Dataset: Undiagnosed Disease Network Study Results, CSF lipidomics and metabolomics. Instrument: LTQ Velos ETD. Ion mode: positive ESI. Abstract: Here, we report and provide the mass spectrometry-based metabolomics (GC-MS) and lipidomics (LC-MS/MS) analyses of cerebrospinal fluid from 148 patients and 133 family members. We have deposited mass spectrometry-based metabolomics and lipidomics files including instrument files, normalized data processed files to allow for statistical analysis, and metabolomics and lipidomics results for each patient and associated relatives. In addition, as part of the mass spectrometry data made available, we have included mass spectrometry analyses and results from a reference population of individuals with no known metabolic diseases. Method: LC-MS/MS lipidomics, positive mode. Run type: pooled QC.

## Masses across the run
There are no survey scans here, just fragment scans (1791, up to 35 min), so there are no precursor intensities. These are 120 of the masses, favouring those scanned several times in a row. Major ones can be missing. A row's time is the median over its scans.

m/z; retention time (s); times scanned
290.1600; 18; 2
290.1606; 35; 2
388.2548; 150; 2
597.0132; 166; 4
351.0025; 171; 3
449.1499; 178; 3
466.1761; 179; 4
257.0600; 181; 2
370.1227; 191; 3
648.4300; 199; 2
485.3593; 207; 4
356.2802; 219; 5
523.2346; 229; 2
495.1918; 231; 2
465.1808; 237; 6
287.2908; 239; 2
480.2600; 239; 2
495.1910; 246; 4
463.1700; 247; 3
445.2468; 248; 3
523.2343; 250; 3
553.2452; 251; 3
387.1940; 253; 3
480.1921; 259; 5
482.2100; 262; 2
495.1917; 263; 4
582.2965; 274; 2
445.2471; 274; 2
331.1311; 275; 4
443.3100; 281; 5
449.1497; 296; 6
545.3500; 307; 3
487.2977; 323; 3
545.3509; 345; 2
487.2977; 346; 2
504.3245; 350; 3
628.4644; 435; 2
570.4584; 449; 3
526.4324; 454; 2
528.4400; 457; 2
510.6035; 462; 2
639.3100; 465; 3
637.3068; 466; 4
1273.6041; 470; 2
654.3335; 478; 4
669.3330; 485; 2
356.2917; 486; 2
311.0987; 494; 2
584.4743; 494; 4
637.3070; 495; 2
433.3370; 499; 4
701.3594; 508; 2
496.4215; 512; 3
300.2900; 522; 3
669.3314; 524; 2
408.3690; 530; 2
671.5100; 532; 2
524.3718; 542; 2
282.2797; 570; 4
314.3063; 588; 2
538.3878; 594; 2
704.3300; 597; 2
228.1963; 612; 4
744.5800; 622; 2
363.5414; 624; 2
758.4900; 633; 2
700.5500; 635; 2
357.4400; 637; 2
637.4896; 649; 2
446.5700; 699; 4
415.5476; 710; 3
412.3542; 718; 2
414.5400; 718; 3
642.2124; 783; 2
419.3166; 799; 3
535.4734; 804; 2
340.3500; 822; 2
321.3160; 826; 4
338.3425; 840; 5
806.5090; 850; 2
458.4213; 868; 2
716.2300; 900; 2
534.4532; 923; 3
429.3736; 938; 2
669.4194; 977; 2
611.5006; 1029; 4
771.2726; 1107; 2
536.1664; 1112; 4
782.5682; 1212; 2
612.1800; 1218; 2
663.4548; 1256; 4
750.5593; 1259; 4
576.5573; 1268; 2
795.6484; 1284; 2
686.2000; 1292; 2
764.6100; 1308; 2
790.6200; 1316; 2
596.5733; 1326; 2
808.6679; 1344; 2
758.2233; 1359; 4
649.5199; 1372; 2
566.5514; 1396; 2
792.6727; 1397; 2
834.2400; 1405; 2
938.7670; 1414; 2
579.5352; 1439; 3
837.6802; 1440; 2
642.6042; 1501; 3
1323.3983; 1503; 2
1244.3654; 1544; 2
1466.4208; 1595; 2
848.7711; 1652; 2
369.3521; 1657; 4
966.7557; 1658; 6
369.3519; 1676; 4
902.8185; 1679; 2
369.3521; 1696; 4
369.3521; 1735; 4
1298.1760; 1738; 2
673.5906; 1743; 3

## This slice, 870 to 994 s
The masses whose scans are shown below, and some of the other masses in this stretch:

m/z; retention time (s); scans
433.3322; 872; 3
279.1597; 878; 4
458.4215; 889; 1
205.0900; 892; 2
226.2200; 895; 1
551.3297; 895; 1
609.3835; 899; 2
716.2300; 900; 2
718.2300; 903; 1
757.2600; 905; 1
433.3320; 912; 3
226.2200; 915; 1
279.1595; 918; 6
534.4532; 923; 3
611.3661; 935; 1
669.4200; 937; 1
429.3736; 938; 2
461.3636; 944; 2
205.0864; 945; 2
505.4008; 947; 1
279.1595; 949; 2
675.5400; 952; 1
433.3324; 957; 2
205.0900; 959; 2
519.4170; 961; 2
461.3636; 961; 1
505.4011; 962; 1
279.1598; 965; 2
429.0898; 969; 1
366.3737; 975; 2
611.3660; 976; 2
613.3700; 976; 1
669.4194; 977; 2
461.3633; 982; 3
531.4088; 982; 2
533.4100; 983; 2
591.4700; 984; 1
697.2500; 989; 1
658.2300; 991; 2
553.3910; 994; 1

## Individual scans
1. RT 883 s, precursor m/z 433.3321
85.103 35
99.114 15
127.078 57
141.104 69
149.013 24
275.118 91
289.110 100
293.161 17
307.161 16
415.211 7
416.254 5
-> Ion formula probably C27H45O4+. This scan alone may not settle the call. Some main peaks are unassigned, so the spectrum may be mixed.

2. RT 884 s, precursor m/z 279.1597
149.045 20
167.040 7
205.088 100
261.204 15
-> Ion formula C16H23O4+; adduct and structure open. This scan alone may not settle the call. Some main peaks are unassigned, so the spectrum may be mixed.

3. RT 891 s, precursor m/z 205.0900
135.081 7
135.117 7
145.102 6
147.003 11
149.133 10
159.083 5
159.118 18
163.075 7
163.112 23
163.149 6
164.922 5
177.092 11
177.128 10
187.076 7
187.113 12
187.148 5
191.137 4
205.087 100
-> Not annotated.

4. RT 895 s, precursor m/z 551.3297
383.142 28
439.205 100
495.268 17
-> Tentatively bis(2,4-ditert-butylphenyl) phenyl phosphate, CC(C)(C)c1ccc(OP(=O)(Oc2ccccc2)Oc2ccc(C(C)(C)C)cc2C(C)(C)C)c(C(C)(C)C)c1 (C34H47O4P, [M+H]+). (p = 0.55).
Chance of each structure for C34H47O4P [M+H]+:
  bis(2,4-ditert-butylphenyl) phenyl phosphate, CC(C)(C)c1ccc(OP(=O)(Oc2ccccc2)Oc2ccc(C(C)(C)C)cc2C(C)(C)C)c(C(C)(C)C)c1 (0.55)
  something else (0.45)
Peak assignments:
  m/z 495.268 C30H40O4P+ (C4H8 lost)
  m/z 439.205 C26H32O4P+
  m/z 383.142 C22H24O4P+

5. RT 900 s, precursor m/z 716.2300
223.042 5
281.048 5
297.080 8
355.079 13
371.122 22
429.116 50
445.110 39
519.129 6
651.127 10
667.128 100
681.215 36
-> Reads as siloxane background ion. This scan alone may not settle the call. (p = 0.93)

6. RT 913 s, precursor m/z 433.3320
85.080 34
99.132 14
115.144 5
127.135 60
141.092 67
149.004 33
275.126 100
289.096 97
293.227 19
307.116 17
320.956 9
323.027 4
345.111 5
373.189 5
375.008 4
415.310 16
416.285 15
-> Ion formula probably C27H45O4+. This scan alone may not settle the call. Some main peaks are unassigned, so the spectrum may be mixed.

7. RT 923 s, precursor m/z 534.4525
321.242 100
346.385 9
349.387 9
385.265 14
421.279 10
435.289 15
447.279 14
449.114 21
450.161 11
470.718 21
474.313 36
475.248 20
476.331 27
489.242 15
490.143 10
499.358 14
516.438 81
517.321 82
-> Ion formula probably C33H60NO4+.

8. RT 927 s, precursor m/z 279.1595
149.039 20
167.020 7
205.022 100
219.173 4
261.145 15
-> Ion formula C16H23O4+; adduct and structure open. This scan alone may not settle the call. Some main peaks are unassigned, so the spectrum may be mixed.

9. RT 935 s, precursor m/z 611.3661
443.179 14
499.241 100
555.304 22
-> Ion formula probably C40H52O3P+. (p = 0.66).
Chance of each structure for C40H51O3P [M+H]+:
  CC(C)(C)c1ccc(OP(Oc2ccc(-c3ccccc3)cc2)Oc2ccc(C(C)(C)C)cc2C(C)(C)C)c(C(C)(C)C)c1 (in silico) (0.10)
  something else (0.90)
Peak assignments:
  m/z 555.304 C36H44O3P+ (C4H8 lost)
  m/z 499.241 C32H36O3P+
  m/z 443.179 C28H28O3P+

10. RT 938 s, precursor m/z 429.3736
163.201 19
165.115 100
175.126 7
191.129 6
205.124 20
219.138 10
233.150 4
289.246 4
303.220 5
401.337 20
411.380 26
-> Ion formula C29H49O2+; adduct and structure open. This scan alone may not settle the call. Some main peaks are unassigned, so the spectrum may be mixed.

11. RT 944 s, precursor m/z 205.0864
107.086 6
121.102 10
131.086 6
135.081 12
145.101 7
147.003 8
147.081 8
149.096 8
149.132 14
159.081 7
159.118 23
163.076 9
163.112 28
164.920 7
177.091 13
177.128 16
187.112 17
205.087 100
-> Ion formula probably C12H13O3+. This scan alone may not settle the call.

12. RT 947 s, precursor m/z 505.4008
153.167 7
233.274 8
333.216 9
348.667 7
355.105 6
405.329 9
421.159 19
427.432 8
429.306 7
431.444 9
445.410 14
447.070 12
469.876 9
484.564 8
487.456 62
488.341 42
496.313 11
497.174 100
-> Ion formula probably C30H53N2O4+. This scan alone may not settle the call.

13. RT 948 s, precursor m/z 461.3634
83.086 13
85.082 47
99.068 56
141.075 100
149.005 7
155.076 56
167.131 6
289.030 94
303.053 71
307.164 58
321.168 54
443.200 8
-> Ion formula probably C29H49O4+. This scan alone may not settle the call. Some main peaks are unassigned, so the spectrum may be mixed.

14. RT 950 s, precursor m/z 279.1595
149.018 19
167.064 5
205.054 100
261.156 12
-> Ion formula C16H23O4+; adduct and structure open. This scan alone may not settle the call. Some main peaks are unassigned, so the spectrum may be mixed.

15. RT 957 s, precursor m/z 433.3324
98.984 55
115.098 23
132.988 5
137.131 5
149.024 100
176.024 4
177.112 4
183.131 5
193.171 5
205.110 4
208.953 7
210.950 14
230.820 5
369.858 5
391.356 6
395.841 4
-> Ion formula probably C27H45O4+. (p = 0.58).
Chance of each structure for C27H44O4 [M+H]+:
  2-O-decyl 1-O-nonyl benzene-1,2-dicarboxylate, CCCCCCCCCCOC(=O)c1ccccc1C(=O)OCCCCCCCCC (0.16)
  something else (0.84)
Peak assignments:
  m/z 149.024 C8H5O3+

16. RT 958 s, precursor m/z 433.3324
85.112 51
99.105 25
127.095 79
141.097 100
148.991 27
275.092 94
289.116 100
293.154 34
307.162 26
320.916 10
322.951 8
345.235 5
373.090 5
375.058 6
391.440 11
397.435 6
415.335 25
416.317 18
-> Ion formula probably C27H45O4+. This scan alone may not settle the call. Some main peaks are unassigned, so the spectrum may be mixed.

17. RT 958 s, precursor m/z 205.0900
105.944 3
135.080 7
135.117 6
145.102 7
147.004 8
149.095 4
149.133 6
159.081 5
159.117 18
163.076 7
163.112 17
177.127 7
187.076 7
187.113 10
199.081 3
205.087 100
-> Unassigned.

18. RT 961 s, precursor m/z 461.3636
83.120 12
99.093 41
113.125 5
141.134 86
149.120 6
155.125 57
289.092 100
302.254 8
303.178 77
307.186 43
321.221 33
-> Ion formula C29H49O4+; adduct and structure open. This scan alone may not settle the call. Some main peaks are unassigned, so the spectrum may be mixed.

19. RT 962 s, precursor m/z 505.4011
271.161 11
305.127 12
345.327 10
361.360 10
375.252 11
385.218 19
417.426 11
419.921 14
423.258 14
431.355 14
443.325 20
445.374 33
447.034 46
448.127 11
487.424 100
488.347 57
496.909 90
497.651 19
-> Ion formula probably C30H53N2O4+. This scan alone may not settle the call.

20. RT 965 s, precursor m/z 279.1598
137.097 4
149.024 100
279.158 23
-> Ion C16H23O4+, likely [M+H]+ of C16H22O4; structure open. (p = 0.75). Class: Benzene and substituted derivatives.
Peak assignments:
  m/z 279.158 C16H23O4+ precursor
  m/z 149.024 C8H5O3+
  m/z 137.097 C9H13O+

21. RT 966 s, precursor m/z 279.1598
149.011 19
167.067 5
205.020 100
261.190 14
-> Ion formula probably C16H23O4+. This scan alone may not settle the call. Some main peaks are unassigned, so the spectrum may be mixed.

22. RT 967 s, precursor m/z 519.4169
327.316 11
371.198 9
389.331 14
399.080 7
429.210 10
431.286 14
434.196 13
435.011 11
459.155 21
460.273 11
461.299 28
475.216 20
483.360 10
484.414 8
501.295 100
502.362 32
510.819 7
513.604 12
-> Ion formula probably C31H55N2O4+. This scan alone may not settle the call.

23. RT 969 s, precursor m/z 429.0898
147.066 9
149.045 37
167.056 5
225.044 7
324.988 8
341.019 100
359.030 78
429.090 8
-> Reads as siloxane background ion. (p = 0.95)

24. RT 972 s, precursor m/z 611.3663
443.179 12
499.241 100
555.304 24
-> Ion formula probably C40H52O3P+. (p = 0.66).
Chance of each structure for C40H51O3P [M+H]+:
  CC(C)(C)c1ccc(OP(Oc2ccc(-c3ccccc3)cc2)Oc2ccc(C(C)(C)C)cc2C(C)(C)C)c(C(C)(C)C)c1 (in silico) (0.10)
  something else (0.90)
Peak assignments:
  m/z 555.304 C36H44O3P+ (C4H8 lost)
  m/z 499.241 C32H36O3P+
  m/z 443.179 C28H28O3P+

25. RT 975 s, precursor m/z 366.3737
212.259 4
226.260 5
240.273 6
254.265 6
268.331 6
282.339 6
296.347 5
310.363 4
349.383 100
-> Ion formula probably C24H48NO+. This scan alone may not settle the call. Some main peaks are unassigned, so the spectrum may be mixed.

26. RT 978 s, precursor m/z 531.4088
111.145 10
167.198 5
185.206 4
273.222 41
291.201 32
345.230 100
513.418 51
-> Ion formula C30H59O5S+; adduct and structure open. This scan alone may not settle the call. Some main peaks are unassigned, so the spectrum may be mixed.

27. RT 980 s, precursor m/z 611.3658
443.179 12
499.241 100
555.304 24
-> Ion formula probably C40H52O3P+. (p = 0.66). Class: Benzene and substituted derivatives.
Chance of each structure for C40H51O3P [M+H]+:
  CC(C)(C)c1ccc(OP(Oc2ccc(-c3ccccc3)cc2)Oc2ccc(C(C)(C)C)cc2C(C)(C)C)c(C(C)(C)C)c1 (in silico) (0.10)
  something else (0.90)
Peak assignments:
  m/z 555.304 C36H44O3P+ (C4H8 lost)
  m/z 499.241 C32H36O3P+
  m/z 443.179 C28H28O3P+

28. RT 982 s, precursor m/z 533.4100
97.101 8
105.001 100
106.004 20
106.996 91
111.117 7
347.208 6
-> Low-mass fragments fit 111.117 C8H15+, 97.101 C7H13+.

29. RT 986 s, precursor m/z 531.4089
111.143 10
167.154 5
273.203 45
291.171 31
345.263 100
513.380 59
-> Ion formula probably C30H59O5S+. This scan alone may not settle the call.

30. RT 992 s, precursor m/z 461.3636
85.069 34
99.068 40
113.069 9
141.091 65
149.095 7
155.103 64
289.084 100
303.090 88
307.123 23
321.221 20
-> Ion formula C29H49O4+; adduct and structure open. This scan alone may not settle the call. Some main peaks are unassigned, so the spectrum may be mixed.

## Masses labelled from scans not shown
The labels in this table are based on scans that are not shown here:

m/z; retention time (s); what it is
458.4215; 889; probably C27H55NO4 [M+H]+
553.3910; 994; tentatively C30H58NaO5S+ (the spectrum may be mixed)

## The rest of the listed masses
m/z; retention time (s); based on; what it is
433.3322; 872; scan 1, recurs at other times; tentatively C27H45O4+ (the spectrum may be mixed) (perhaps background, or a peak's tail)
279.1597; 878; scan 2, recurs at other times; probably C16H23O4+ (the spectrum may be mixed) (perhaps background, or a peak's tail)
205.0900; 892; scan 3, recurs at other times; unassigned (perhaps background, or a peak's tail)
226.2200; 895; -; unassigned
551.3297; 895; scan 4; tentatively bis(2,4-ditert-butylphenyl) phenyl phosphate, C34H47O4P [M+H]+, usually a lab contaminant
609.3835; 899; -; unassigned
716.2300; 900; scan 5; probably a siloxane background ion
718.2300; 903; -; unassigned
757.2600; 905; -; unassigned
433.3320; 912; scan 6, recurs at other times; tentatively C27H45O4+ (the spectrum may be mixed) (perhaps background, or a peak's tail)
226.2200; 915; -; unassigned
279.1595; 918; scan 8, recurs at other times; probably C16H23O4+ (the spectrum may be mixed) (perhaps background, or a peak's tail)
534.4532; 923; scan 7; tentatively C33H60NO4+
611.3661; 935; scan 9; tentatively C40H52O3P+
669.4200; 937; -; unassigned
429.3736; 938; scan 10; probably C29H49O2+ (the spectrum may be mixed)
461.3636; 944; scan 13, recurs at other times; tentatively C29H49O4+ (the spectrum may be mixed) (perhaps background, or a peak's tail)
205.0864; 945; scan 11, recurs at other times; tentatively C12H13O3+ (perhaps background, or a peak's tail)
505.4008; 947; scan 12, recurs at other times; tentatively C30H53N2O4+ (perhaps background, or a peak's tail)
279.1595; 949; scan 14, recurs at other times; probably C16H23O4+ (the spectrum may be mixed) (perhaps background, or a peak's tail)
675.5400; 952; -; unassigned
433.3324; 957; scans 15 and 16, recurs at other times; tentatively C27H45O4+ (perhaps background, or a peak's tail)
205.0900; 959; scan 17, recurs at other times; unassigned (perhaps background, or a peak's tail)
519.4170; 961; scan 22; tentatively C31H55N2O4+
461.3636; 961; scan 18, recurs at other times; probably C29H49O4+ (the spectrum may be mixed) (perhaps background, or a peak's tail)
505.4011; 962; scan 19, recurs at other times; tentatively C30H53N2O4+ (perhaps background, or a peak's tail)
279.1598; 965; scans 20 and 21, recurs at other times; probably C16H22O4 [M+H]+ (perhaps background, or a peak's tail)
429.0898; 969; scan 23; probably a siloxane background ion
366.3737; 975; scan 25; tentatively C24H48NO+ (the spectrum may be mixed)
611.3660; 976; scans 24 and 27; tentatively C40H52O3P+
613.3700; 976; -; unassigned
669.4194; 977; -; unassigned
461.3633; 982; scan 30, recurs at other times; probably C29H49O4+ (the spectrum may be mixed) (perhaps background, or a peak's tail)
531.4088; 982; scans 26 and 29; probably C30H59O5S+ (the spectrum may be mixed)
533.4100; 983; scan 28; unassigned
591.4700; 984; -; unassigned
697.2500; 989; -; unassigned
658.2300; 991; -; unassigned